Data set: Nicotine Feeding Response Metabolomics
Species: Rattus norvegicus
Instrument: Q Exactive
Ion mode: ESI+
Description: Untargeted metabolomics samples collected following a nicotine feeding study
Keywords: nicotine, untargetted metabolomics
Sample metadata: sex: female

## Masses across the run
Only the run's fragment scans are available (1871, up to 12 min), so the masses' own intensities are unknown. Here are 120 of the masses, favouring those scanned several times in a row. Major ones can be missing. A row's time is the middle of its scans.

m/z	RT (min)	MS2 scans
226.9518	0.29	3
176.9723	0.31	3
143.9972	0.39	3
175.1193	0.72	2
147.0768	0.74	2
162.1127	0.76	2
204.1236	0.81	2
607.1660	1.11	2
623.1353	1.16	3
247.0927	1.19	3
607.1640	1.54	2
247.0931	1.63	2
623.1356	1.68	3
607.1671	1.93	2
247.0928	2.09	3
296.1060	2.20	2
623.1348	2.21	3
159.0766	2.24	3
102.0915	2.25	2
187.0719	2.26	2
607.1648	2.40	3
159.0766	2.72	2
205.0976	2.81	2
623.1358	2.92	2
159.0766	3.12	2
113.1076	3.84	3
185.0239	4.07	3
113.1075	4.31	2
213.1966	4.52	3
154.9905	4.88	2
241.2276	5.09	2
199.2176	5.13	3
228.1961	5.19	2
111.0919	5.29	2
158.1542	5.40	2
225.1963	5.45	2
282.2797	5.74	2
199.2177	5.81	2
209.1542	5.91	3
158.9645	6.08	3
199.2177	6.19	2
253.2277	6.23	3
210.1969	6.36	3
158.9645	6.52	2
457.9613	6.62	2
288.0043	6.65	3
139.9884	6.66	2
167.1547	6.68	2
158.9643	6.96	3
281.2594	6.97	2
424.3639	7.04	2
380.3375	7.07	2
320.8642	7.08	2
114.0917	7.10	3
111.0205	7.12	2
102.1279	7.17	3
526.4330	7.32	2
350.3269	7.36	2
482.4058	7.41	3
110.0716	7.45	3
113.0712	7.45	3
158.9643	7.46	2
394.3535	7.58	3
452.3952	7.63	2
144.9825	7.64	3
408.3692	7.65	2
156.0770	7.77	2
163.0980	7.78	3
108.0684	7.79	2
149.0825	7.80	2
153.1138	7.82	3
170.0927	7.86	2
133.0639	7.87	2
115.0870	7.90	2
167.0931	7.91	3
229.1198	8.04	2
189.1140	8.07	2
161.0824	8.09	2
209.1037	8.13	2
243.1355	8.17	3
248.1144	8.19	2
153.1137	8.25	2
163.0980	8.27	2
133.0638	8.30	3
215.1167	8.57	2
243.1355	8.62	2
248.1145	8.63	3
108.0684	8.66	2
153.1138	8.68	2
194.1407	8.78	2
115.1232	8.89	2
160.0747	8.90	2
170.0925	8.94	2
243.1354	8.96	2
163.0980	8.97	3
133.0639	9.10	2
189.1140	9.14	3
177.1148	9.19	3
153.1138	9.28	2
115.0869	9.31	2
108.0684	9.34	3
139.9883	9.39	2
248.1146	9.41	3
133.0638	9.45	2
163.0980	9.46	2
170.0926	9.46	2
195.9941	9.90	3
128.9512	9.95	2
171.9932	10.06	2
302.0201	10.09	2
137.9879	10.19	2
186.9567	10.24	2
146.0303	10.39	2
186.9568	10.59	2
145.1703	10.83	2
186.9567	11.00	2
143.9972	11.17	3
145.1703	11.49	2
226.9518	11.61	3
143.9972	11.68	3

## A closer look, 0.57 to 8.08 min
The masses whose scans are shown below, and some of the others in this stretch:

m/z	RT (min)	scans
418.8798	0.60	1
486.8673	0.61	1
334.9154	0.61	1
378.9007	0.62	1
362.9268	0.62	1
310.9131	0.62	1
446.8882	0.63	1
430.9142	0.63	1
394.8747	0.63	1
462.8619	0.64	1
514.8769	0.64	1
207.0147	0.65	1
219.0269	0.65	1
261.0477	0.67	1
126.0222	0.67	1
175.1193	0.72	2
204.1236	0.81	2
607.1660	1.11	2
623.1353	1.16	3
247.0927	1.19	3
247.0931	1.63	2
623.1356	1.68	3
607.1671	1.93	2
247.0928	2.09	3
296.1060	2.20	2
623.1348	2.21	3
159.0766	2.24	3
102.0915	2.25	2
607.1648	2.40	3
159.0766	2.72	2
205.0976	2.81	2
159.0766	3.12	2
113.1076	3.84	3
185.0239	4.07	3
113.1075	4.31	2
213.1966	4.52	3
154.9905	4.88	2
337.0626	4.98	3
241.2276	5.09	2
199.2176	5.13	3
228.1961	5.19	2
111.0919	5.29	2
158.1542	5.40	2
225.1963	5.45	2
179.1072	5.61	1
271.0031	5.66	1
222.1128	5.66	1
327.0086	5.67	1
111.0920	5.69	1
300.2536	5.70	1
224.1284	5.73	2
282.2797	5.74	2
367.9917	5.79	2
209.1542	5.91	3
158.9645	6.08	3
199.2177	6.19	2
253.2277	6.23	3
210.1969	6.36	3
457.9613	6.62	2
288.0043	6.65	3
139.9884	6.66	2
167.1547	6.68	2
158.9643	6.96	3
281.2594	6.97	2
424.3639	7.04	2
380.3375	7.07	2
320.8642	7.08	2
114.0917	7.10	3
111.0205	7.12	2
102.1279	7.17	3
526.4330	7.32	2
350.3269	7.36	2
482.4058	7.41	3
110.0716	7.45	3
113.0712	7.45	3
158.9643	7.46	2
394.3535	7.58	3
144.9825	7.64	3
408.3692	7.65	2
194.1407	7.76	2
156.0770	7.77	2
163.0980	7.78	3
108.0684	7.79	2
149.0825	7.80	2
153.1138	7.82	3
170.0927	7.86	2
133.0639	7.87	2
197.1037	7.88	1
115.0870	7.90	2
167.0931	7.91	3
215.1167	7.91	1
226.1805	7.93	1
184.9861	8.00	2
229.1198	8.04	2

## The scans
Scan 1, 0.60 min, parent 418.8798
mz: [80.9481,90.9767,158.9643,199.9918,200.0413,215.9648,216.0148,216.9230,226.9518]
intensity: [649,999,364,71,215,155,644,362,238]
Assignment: Reads as inorganic or metal-containing ion. Estimated probability 0.80.

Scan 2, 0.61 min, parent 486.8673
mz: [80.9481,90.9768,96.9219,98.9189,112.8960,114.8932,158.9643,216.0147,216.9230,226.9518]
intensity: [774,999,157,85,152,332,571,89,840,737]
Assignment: Reads as inorganic or metal-containing ion. Estimated probability 0.80.

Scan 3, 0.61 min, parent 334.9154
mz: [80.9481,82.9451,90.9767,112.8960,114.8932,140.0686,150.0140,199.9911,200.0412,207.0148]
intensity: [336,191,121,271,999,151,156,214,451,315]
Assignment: Reads as inorganic or metal-containing ion. A better scan would help confirm this. Estimated probability 0.78.

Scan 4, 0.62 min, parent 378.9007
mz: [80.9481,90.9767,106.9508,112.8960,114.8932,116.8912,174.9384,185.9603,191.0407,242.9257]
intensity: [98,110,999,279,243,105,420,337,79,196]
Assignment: Reads as inorganic or metal-containing ion. Estimated probability 0.80.

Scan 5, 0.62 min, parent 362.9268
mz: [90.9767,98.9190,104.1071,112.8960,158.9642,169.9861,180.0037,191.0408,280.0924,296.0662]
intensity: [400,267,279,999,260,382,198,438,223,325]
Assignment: Reads as salt cluster ion. Estimated probability 0.80.

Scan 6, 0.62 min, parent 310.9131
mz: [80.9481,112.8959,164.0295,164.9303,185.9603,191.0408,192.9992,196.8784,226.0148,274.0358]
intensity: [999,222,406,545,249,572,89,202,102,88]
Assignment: Reads as inorganic or metal-containing ion. A better scan would help confirm this. Estimated probability 0.78.

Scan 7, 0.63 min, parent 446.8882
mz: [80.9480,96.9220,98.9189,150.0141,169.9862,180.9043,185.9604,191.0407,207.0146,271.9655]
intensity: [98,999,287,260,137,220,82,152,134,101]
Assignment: Reads as inorganic or metal-containing ion. Estimated probability 0.80.

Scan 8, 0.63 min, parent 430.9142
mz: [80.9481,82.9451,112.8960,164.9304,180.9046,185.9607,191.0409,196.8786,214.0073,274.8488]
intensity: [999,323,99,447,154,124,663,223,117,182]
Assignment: Reads as salt cluster ion. Estimated probability 0.80.

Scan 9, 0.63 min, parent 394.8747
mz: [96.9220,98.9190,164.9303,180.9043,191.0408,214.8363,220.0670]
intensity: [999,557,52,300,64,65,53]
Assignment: Reads as inorganic or metal-containing ion. Estimated probability 0.80.

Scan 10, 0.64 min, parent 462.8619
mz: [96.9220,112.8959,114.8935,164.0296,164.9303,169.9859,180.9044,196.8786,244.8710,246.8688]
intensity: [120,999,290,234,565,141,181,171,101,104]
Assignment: Reads as inorganic or metal-containing ion. Estimated probability 0.80.

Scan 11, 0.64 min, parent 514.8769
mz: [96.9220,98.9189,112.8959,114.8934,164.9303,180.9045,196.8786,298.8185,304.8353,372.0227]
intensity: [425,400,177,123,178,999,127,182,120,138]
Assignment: Reads as inorganic or metal-containing ion. Estimated probability 0.80.

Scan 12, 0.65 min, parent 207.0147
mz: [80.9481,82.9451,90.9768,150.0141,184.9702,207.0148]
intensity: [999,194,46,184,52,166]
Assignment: Reads as inorganic or metal-containing ion. Estimated probability 0.80.

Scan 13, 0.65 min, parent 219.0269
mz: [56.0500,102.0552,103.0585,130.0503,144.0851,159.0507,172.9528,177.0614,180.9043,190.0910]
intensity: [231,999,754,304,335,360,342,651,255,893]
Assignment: Reads as inorganic or metal-containing ion. A better scan would help confirm this. Estimated probability 0.78.

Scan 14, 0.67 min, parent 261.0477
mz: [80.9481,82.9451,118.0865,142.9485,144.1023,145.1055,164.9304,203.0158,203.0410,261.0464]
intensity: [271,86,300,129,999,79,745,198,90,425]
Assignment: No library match. No formula scored well.

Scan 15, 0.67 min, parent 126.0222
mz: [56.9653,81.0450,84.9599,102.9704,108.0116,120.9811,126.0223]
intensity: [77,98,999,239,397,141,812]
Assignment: Composition C2H8NO3S+; not identified further. Much of the strong signal is not assigned to this ion.

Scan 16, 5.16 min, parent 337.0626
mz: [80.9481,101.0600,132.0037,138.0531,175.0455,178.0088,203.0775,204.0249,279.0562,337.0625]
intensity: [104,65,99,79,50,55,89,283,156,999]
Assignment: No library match. No formula scored well. By mass alone: 101.0600 C5H9O2+.

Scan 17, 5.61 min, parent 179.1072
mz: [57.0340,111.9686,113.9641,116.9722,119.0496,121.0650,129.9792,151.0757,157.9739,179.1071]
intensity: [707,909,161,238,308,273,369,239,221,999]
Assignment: Best ion formula, uncertain: C11H15O2+.

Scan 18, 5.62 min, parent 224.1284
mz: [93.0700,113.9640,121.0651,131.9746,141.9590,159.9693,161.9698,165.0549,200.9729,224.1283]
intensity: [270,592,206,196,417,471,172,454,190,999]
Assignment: Best ion formula, uncertain: C12H18NO3+. This spectrum alone may not be enough to confirm it. Much of the strong signal is not assigned to this ion.

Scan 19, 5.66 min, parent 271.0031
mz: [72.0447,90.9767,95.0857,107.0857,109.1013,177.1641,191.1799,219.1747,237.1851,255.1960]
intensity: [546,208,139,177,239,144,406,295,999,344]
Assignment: Best ion formula, uncertain: C10H11N2OS3+. A better scan would help confirm this. Much of the strong signal is not assigned to this ion.

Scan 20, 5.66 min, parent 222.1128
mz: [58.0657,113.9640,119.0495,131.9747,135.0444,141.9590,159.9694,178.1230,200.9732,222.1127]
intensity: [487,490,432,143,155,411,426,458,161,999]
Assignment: Composition C12H16NO3+; not identified further.

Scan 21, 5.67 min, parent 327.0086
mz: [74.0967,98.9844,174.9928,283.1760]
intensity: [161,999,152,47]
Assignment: Best ion formula, uncertain: C9H19Cl3O4P+. This spectrum alone may not be enough to confirm it. Estimated probability 0.68.

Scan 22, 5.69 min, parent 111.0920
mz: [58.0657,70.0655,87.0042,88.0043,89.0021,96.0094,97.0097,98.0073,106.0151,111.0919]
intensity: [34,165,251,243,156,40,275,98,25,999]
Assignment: Best ion formula, uncertain: C6H11N2+. This spectrum alone may not be enough to confirm it.

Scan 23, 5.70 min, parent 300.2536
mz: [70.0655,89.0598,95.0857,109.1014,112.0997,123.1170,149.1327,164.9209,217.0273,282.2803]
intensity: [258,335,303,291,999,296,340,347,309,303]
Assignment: Best ion formula, uncertain: C17H34NO3+. Much of the strong signal is not assigned to this ion.

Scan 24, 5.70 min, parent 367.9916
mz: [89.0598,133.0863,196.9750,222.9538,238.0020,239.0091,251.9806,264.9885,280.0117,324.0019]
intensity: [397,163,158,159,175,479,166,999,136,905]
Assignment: Reads as metal adduct ion. A better scan would help confirm this. Estimated probability 0.77.

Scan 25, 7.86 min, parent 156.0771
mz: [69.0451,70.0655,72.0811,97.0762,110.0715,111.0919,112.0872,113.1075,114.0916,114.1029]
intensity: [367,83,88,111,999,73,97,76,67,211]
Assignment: Tentatively histidine, NC(Cc1c[nH]cn1)C(=O)O (C6H9N3O2, [M+H]+). Estimated probability 0.63.
Possible structures for C6H9N3O2 [M+H]+ (probability):
  63% histidine, NC(Cc1c[nH]cn1)C(=O)O
  37% none of these
Peaks:
  69.0451 C3H5N2+
  70.0655 C4H8N+
  72.0811 C4H10N+
  97.0762 C5H9N2+
  110.0715 C5H8N3+
  112.0872 C5H10N3+

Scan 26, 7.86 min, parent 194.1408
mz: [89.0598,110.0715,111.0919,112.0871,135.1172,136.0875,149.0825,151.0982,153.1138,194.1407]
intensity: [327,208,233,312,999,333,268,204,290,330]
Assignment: Best ion formula, uncertain: C9H16N5+. This ion alone may not settle the call. Estimated probability 0.77.
Peaks:
  110.0715 C5H8N3+
  111.0919 C6H11N2+
  112.0871 C5H10N3+
  136.0875 C7H10N3+
  149.0825 C7H9N4+
  151.0982 C7H11N4+
  153.1138 C7H13N4+
  194.1407 C9H16N5+ precursor

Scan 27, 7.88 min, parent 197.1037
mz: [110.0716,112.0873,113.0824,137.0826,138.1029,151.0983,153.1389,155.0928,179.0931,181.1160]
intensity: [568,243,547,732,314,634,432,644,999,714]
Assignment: Ion C8H13N4O2+, likely [M+H]+ of C8H12N4O2; structure open. A better scan would help confirm this. Estimated probability 0.84.
Peaks:
  110.0716 C5H8N3+
  112.0873 C5H10N3+
  113.0824 C4H9N4+
  137.0826 C6H9N4+
  138.1029 C7H12N3+
  151.0983 C7H11N4+
  155.0928 C6H11N4O+
  179.0931 C8H11N4O+

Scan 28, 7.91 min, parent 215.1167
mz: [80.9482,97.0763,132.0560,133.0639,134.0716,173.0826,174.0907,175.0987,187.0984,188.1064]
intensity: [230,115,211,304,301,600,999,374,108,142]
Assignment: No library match. No formula scored well. Neutral losses: HCN to 188.1064. By mass alone: 173.0826 C9H9N4+, 97.0763 C5H9N2+.

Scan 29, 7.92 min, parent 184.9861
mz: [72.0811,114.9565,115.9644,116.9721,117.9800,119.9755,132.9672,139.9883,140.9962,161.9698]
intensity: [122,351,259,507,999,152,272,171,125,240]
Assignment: Reads as inorganic or metal-containing ion. Estimated probability 0.80.

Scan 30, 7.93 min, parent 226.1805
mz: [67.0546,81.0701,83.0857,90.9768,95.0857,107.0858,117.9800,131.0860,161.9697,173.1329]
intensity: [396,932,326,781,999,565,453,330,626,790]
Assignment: Composition C13H24NO2+; not identified further. A better scan would help confirm this. Estimated probability 0.98.
Peaks:
  67.0546 C5H7+
  81.0701 C6H9+
  83.0857 C6H11+
  95.0857 C7H11+
  107.0858 C8H11+
  131.0860 C10H11+
  173.1329 C13H17+

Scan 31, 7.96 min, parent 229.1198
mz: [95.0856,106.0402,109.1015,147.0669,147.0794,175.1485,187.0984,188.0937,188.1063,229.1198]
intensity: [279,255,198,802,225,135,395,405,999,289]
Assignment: Best ion formula, uncertain: C11H13N6+. This spectrum alone may not be enough to confirm it. Estimated probability 0.68.
Peaks:
  95.0856 C7H11+
  106.0402 C5H4N3+
  147.0669 C7H7N4+
  147.0794 C8H9N3+•
  187.0984 C10H11N4+
  188.0937 C9H10N5+
  188.1063 C10H12N4+•
  229.1198 C11H13N6+ precursor

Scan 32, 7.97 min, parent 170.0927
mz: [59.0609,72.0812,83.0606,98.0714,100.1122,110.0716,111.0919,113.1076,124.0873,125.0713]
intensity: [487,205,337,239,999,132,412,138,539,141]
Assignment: Ion C7H12N3O2+, likely [M+H]+ of C7H11N3O2; structure open. Estimated probability 0.79.
Possible structures (probability):
  6% 1-Methyl-L-histidine, Cn1cnc(CC(N)C(=O)O)c1 as [M+H]+
  6% 3-methylhistidine, C[n+]1c[nH]cc1CC(N)C(=O)O as [M+H]+
  4% 2-(1H-imidazol-5-ylmethylamino)propanoic acid, CC(NCc1cnc[nH]1)C(=O)O as [M+H]+
  84% none of these
Peaks:
  59.0609 C2H7N2+
  72.0812 C4H10N+
  83.0606 C4H7N2+
  98.0714 C4H8N3+
  110.0716 C5H8N3+
  111.0919 C6H11N2+
  124.0873 C6H10N3+
  125.0713 C6H9N2O+

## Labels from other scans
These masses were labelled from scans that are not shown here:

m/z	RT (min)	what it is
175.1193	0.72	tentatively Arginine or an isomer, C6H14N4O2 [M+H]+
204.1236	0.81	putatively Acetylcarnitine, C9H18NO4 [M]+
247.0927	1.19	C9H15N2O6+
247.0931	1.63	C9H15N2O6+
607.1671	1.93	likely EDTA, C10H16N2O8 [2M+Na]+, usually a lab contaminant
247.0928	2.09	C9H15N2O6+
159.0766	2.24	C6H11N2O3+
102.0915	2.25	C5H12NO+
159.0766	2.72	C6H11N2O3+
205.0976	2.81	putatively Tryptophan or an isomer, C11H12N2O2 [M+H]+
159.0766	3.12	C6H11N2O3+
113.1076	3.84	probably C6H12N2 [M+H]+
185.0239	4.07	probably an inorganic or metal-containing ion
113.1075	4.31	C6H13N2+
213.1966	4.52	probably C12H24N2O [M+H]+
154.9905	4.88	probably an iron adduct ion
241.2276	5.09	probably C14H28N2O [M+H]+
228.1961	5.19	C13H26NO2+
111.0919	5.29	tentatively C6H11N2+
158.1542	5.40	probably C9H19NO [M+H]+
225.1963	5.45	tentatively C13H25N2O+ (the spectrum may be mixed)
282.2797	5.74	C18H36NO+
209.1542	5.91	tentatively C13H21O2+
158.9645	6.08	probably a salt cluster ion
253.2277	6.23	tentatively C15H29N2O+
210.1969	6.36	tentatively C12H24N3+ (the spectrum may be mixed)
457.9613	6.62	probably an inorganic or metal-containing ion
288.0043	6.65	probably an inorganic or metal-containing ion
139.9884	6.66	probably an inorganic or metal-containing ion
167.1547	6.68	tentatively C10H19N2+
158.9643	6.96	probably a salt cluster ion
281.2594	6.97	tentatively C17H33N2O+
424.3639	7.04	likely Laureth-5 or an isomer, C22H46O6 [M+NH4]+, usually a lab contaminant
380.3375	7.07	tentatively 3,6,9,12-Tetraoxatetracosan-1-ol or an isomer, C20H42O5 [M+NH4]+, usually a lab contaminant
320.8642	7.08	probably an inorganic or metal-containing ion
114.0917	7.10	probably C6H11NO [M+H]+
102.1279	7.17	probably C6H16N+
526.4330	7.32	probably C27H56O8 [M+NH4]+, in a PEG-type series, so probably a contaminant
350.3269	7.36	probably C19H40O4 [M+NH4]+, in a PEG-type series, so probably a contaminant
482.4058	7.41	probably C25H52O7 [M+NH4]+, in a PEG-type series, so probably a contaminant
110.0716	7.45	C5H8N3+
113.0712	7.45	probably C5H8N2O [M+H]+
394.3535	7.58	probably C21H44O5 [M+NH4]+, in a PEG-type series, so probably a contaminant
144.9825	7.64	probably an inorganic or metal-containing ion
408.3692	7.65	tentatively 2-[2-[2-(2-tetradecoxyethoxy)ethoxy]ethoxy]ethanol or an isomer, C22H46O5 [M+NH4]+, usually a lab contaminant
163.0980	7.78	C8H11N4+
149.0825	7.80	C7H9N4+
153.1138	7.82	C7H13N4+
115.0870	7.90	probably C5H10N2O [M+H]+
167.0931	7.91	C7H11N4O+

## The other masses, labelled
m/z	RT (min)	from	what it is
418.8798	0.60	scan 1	probably an inorganic or metal-containing ion
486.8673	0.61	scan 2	probably an inorganic or metal-containing ion
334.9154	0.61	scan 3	probably an inorganic or metal-containing ion
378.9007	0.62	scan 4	probably an inorganic or metal-containing ion
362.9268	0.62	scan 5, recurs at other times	probably a salt cluster ion (perhaps background, or a peak's tail)
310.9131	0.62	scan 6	probably an inorganic or metal-containing ion
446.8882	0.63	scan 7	probably an inorganic or metal-containing ion
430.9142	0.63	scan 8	probably a salt cluster ion
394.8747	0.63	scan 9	probably an inorganic or metal-containing ion
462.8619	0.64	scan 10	probably an inorganic or metal-containing ion
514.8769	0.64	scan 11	probably an inorganic or metal-containing ion
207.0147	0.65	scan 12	probably an inorganic or metal-containing ion
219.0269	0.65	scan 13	probably an inorganic or metal-containing ion
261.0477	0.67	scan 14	no label
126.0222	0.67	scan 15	probably C2H8NO3S+ (the spectrum may be mixed)
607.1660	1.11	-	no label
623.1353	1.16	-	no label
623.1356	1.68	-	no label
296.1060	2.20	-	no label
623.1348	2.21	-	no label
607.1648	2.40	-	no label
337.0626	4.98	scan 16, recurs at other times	no label (perhaps background, or a peak's tail)
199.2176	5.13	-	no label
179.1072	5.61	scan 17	tentatively C11H15O2+
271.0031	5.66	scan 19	tentatively C10H11N2OS3+ (the spectrum may be mixed)
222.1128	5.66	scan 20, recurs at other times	probably C12H16NO3+ (perhaps background, or a peak's tail)
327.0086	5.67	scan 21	tentatively C9H19Cl3O4P+
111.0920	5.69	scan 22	tentatively C6H11N2+
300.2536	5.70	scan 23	tentatively C17H34NO3+ (the spectrum may be mixed)
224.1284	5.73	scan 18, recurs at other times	tentatively C12H18NO3+ (the spectrum may be mixed) (perhaps background, or a peak's tail)
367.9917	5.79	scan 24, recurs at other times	probably a metal adduct ion (perhaps background, or a peak's tail)
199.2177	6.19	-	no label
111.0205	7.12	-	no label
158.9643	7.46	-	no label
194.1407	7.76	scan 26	tentatively C9H16N5+
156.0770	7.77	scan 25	tentatively histidine, C6H9N3O2 [M+H]+
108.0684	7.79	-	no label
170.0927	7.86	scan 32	probably C7H11N3O2 [M+H]+
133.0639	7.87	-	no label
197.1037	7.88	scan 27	probably C8H12N4O2 [M+H]+
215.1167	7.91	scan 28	no label
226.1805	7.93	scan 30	probably C13H24NO2+
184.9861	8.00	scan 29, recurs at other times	probably an inorganic or metal-containing ion (perhaps background, or a peak's tail)
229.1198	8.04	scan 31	tentatively C11H13N6+